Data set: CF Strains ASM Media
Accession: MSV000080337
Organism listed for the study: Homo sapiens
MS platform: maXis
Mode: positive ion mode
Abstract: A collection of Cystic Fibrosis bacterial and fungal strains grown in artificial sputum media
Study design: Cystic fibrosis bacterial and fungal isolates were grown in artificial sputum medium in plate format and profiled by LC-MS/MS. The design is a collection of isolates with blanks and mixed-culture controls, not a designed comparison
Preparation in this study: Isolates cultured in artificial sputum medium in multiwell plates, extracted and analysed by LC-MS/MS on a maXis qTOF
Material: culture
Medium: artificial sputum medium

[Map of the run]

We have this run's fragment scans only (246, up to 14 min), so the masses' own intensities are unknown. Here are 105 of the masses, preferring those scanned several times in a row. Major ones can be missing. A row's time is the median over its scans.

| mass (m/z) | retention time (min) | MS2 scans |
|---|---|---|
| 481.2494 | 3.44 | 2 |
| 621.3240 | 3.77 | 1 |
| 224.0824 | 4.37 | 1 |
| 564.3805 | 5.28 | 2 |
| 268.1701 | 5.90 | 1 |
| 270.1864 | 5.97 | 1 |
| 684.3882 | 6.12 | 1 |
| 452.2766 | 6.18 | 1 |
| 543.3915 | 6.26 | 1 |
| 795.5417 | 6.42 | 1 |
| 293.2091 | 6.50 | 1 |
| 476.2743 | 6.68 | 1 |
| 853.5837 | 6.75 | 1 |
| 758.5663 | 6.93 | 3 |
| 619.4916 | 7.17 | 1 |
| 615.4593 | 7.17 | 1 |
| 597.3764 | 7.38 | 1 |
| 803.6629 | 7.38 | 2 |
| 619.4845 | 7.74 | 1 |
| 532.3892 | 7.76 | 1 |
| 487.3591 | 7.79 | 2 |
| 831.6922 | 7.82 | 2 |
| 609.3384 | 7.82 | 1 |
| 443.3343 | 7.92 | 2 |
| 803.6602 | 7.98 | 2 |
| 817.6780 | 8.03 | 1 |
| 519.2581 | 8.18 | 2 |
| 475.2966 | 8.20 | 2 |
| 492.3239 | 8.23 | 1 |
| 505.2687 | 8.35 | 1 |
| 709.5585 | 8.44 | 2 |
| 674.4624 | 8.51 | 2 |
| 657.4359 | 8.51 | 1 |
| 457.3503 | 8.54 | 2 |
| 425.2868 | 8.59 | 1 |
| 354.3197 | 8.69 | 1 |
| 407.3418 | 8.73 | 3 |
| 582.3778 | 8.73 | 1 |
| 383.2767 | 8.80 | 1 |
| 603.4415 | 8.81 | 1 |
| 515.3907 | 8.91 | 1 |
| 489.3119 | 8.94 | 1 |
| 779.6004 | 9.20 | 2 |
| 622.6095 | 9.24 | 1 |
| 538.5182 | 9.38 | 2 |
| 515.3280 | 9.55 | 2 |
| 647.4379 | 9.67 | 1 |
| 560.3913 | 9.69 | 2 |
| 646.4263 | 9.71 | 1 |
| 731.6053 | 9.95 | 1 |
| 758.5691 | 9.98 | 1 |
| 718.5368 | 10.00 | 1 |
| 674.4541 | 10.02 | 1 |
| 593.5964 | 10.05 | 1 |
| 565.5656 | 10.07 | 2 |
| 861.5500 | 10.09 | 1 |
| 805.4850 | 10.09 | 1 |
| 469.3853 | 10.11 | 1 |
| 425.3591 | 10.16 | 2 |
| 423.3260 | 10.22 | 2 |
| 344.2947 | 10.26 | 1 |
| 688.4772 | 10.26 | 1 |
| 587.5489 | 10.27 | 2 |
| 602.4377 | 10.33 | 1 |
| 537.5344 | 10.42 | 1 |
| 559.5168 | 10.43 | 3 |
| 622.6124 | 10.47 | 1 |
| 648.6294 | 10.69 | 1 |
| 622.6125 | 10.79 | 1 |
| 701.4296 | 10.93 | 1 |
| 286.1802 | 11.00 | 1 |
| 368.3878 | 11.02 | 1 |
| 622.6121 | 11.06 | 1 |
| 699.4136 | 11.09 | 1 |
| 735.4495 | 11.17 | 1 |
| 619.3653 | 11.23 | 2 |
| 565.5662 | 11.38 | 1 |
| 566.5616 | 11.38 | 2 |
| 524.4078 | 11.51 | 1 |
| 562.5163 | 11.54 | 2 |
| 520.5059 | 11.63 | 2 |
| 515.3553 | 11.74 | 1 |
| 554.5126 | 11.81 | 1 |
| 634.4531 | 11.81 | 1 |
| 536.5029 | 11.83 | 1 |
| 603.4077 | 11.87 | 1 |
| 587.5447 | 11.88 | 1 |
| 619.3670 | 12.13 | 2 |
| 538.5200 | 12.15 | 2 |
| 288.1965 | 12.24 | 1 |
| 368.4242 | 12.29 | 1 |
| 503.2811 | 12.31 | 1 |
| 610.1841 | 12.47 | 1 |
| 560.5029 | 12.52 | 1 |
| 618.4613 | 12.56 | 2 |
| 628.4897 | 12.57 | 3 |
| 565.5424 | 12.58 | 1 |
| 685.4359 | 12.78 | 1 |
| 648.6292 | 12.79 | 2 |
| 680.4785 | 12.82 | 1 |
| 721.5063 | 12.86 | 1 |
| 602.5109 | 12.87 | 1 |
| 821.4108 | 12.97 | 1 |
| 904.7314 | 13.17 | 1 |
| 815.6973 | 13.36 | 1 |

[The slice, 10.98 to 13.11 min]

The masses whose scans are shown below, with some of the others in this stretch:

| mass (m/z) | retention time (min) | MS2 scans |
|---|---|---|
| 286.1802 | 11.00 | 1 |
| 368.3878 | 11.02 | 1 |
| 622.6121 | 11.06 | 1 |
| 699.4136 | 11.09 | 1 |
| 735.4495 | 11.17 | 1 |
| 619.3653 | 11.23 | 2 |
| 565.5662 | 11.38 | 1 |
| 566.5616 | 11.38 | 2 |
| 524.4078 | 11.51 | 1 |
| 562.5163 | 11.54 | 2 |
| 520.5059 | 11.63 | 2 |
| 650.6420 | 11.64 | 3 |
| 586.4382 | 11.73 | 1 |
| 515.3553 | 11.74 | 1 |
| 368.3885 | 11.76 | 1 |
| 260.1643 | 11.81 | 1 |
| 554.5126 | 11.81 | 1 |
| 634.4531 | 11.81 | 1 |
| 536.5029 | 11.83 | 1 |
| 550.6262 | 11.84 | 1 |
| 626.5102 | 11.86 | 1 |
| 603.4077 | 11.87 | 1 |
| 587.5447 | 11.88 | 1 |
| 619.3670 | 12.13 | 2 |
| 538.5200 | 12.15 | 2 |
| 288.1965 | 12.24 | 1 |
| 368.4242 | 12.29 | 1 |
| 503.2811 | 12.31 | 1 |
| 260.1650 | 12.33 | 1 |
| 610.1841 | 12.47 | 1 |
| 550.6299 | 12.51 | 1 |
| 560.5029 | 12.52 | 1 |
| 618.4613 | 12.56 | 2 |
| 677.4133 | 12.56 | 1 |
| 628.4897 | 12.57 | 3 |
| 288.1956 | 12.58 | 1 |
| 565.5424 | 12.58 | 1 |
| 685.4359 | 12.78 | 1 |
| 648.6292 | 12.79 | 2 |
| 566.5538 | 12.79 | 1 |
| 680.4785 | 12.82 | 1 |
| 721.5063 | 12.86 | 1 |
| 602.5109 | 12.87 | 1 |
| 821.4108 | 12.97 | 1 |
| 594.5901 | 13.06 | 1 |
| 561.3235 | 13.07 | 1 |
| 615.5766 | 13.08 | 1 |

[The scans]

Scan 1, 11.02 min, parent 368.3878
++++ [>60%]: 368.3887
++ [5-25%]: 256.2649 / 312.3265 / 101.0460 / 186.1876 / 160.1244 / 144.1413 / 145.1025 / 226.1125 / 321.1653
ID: Tentative composition C24H50NO+.

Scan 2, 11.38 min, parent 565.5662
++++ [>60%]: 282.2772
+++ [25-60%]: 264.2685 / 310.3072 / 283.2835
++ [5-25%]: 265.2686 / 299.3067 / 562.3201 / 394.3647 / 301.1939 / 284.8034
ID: Tentative composition C36H73N2O2+. This scan alone may not settle the call. Much of the strong signal is not assigned to this ion.

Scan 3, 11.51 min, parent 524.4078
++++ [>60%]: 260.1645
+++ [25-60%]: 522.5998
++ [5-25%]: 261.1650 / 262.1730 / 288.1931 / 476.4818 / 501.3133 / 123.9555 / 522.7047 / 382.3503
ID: Tentative composition C27H59NO6P+.

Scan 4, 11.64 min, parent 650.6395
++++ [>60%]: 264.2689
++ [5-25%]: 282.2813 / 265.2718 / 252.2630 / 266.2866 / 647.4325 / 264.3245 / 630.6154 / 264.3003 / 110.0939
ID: A weak lead: Cer 42:1;O2, C42H83NO3, [M+H]+. This scan alone may not settle the call.
Peak formulas, by exact mass: 282.2813 C18H36NO+; 266.2866 C18H36N+; 264.2689 C18H34N+

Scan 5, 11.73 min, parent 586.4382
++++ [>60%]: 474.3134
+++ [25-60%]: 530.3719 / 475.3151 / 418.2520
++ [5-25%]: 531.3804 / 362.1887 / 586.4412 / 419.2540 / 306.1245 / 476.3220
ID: C36H61NO3P+; most likely C36H60NO3P as [M+H]+. No structure assigned. Likely class: Benzene and substituted derivatives.
Peak formulas, by exact mass: 586.4412 precursor; 530.3719 C32H53NO3P+; 474.3134 C28H45NO3P+; 418.2520 C24H37NO3P+; 362.1887 C20H29NO3P+; 306.1245 C16H21NO3P+
Candidates for C36H60NO3P [M+H]+, with the chance of each: CCCCN(CCCC)P(=O)(Oc1ccc(C(C)(C)C)cc1C(C)(C)C)Oc1ccc(C(C)(C)C)cc1C(C)(C)C (in silico) (11%); CC(C)(C)c1cc(C(C)(C)C)c(OP(N)(=O)Oc2c(C(C)(C)C)cc(C(C)(C)C)cc2C(C)(C)C)c(C(C)(C)C)c1 (in silico) (3%); something else (86%)

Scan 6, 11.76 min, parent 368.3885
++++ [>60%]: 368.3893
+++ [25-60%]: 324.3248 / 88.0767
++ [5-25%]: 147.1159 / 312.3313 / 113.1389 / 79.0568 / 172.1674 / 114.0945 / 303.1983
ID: C24H50NO+; most likely C24H49NO as [M+H]+. No structure assigned.

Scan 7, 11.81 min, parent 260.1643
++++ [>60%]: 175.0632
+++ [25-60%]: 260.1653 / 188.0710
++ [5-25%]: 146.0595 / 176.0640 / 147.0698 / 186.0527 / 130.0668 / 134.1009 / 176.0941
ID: [M+H]+ of C16H21NO2; a weak lead is 2-heptyl-3-hydroxy-4(1H)-Quinolone, CCCCCCCc1nc2ccccc2c(O)c1O or something close to it. This scan alone may not settle the call.
Peak formulas, by exact mass: 260.1653 precursor; 188.0710 C11H10NO2+; 146.0595 C9H8NO+
Candidates for C16H21NO2 [M+H]+, with the chance of each: 2-heptyl-3-hydroxy-4(1H)-Quinolone, CCCCCCCc1nc2ccccc2c(O)c1O (39%); something else (61%)

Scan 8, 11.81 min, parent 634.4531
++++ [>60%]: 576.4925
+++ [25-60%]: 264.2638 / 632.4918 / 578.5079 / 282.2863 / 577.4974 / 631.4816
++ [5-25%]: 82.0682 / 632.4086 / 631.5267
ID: Tentative composition C33H64NO10+. The call may need more than this one scan. Much of the strong signal is not assigned to this ion.

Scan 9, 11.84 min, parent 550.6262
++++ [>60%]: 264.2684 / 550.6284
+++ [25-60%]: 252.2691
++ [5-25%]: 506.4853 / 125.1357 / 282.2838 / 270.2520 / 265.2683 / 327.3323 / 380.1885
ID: Tentative composition C38H80N+. This scan alone may not settle the call. Much of the strong signal is not assigned to this ion.

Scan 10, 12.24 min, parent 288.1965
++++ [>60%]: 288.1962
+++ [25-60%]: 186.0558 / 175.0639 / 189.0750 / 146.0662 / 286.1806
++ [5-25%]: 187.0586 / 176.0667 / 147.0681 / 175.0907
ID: The ion is C18H26NO2+. Much of the strong signal is not assigned to this ion.

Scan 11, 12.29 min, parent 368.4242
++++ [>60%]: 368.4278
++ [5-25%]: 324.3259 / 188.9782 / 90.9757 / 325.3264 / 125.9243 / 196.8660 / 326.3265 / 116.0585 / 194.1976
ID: Tentative composition C25H54N+. This scan alone may not settle the call.

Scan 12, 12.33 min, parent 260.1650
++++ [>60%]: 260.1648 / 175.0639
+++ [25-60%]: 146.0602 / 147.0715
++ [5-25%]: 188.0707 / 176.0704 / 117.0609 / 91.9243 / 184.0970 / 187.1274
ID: Likely 2-heptyl-3-hydroxy-4(1H)-Quinolone, CCCCCCCc1nc2ccccc2c(O)c1O or a close isomer (C16H21NO2, [M+H]+).
Peak formulas, by exact mass: 260.1648 precursor; 188.0707 C11H10NO2+; 176.0704 C10H10NO2+; 146.0602 C9H8NO+
Candidates for C16H21NO2 [M+H]+, with the chance of each: 2-heptyl-3-hydroxy-4(1H)-Quinolone, CCCCCCCc1nc2ccccc2c(O)c1O (43%); something else (57%)

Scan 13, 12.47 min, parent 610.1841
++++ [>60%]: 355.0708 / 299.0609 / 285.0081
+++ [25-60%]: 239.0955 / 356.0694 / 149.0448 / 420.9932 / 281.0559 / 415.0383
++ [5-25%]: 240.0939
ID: Likely siloxane background ion. This scan alone may not settle the call.

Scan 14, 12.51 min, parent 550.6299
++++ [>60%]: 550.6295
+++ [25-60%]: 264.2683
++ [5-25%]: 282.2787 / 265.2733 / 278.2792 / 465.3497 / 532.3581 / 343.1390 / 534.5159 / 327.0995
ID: Tentative composition C38H80N+.

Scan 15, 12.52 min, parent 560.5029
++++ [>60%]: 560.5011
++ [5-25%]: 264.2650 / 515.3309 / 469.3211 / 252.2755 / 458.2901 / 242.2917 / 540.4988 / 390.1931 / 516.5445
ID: The ion is C34H67NNaO3+. This ion alone may not settle the call.

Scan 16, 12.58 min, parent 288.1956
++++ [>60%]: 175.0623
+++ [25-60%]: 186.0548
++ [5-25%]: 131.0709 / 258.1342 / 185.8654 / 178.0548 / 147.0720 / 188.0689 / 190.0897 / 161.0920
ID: The ion is C18H26NO2+. Much of the strong signal is not assigned to this ion.

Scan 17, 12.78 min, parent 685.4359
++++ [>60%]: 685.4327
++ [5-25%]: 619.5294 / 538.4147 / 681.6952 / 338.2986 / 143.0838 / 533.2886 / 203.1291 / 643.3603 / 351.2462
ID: The ion is C42H63NaO4P+. This ion alone may not settle the call.

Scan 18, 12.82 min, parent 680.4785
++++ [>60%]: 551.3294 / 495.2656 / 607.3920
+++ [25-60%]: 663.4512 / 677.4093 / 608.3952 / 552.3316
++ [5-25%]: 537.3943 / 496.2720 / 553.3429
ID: Tentatively Tris(2,4-di-tert-butylphenyl)phosphate, CC(C)(C)c1ccc(OP(=O)(Oc2ccc(C(C)(C)C)cc2C(C)(C)C)Oc2ccc(C(C)(C)C)cc2C(C)(C)C)c(C(C)(C)C)c1 (C42H63O4P, [M+NH4]+).
Peak formulas, by exact mass: 663.4512 C42H64O4P+; 607.3920 C38H56O4P+; 553.3429 C34H50O4P+; 551.3294 C34H48O4P+; 495.2656 C30H40O4P+
Candidates for C42H63O4P [M+NH4]+, with the chance of each: Tris(2,4-di-tert-butylphenyl)phosphate, CC(C)(C)c1ccc(OP(=O)(Oc2ccc(C(C)(C)C)cc2C(C)(C)C)Oc2ccc(C(C)(C)C)cc2C(C)(C)C)c(C(C)(C)C)c1 (60%); something else (40%)

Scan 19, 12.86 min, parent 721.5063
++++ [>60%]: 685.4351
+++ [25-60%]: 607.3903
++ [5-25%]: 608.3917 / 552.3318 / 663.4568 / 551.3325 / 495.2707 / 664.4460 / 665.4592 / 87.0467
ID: Tentative composition C44H70N2O4P+. This ion alone may not settle the call.
Peak formulas, by exact mass: 664.4460 C41H63NO4P+; 663.4568 C42H64O4P+; 608.3917 C37H55NO4P+; 607.3903 C38H56O4P+; 551.3325 C34H48O4P+

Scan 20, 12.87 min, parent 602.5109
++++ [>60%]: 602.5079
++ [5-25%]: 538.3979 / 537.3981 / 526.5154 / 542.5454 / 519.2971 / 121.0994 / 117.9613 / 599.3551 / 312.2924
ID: Tentative composition C36H69NNaO4+. This ion alone may not settle the call.

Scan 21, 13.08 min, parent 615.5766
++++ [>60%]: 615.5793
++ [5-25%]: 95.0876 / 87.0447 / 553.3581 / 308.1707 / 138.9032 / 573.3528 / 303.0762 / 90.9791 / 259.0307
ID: Tentative composition C38H76N2NaO2+. This ion alone may not settle the call. Much of the strong signal is not assigned to this ion.

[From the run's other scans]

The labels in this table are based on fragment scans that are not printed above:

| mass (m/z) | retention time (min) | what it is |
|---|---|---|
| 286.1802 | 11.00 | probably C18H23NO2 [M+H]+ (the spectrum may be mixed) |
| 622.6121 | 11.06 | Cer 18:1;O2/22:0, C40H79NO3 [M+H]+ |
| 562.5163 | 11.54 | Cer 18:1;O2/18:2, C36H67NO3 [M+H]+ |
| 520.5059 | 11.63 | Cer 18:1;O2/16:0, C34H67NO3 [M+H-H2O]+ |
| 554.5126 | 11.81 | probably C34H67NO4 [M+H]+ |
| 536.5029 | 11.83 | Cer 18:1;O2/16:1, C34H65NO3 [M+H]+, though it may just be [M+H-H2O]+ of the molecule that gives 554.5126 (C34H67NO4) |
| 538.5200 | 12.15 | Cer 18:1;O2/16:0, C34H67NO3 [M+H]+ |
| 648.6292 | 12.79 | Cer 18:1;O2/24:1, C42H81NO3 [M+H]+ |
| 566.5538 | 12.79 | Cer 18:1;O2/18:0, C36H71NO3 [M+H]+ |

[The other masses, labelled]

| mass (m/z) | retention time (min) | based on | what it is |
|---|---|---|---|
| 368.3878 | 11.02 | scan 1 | tentatively C24H50NO+ |
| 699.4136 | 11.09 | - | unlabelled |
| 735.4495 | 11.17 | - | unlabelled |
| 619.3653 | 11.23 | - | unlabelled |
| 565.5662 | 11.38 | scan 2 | tentatively C36H73N2O2+ (the spectrum may be mixed) |
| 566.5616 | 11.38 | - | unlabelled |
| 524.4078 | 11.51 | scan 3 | tentatively C27H59NO6P+ |
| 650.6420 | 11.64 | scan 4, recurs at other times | tentatively Cer 42:1;O2, C42H83NO3 [M+H]+ (perhaps background, or a peak's tail) |
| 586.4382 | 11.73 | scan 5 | probably C36H60NO3P [M+H]+ |
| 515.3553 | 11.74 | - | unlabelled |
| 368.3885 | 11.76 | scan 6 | probably C24H49NO [M+H]+ |
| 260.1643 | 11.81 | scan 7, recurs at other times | tentatively 2-heptyl-3-hydroxy-4(1H)-Quinolone or an isomer, C16H21NO2 [M+H]+ (perhaps background, or a peak's tail) |
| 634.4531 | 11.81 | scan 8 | tentatively C33H64NO10+ (the spectrum may be mixed) |
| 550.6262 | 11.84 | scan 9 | tentatively C38H80N+ (the spectrum may be mixed) |
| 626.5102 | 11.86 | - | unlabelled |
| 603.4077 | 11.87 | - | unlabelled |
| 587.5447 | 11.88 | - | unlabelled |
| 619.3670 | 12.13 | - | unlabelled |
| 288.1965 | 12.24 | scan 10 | probably C18H26NO2+ (the spectrum may be mixed) |
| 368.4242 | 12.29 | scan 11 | tentatively C25H54N+ |
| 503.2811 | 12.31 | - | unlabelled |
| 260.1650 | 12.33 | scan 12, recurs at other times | likely 2-heptyl-3-hydroxy-4(1H)-Quinolone or an isomer, C16H21NO2 [M+H]+ (perhaps background, or a peak's tail) |
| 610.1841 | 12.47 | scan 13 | probably a siloxane background ion |
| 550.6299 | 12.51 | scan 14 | tentatively C38H80N+ |
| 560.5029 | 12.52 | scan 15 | probably C34H67NNaO3+ |
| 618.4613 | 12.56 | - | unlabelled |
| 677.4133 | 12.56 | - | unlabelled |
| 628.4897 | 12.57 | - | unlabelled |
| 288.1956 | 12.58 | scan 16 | probably C18H26NO2+ (the spectrum may be mixed) |
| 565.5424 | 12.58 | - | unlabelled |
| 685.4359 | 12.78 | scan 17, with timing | probably [M+Na]+ of the molecule that gives 680.4785 (tentatively Tris(2,4-di-tert-butylphenyl)phosphate), usually a lab contaminant |
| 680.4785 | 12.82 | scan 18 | tentatively Tris(2,4-di-tert-butylphenyl)phosphate, C42H63O4P [M+NH4]+, usually a lab contaminant |
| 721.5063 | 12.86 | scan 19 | tentatively C44H70N2O4P+ |
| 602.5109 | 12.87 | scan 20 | tentatively C36H69NNaO4+ |
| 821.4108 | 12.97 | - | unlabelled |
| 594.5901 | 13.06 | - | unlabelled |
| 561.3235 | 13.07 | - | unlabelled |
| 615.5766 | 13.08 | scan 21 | tentatively C38H76N2NaO2+ (the spectrum may be mixed) |

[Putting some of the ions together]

- At 12.82 min, 2 masses probably come from one molecule, tentatively Tris(2,4-di-tert-butylphenyl)phosphate (C42H63O4P), usually a lab contaminant: 680.4785 [M+NH4]+ and 685.4359 [M+Na]+.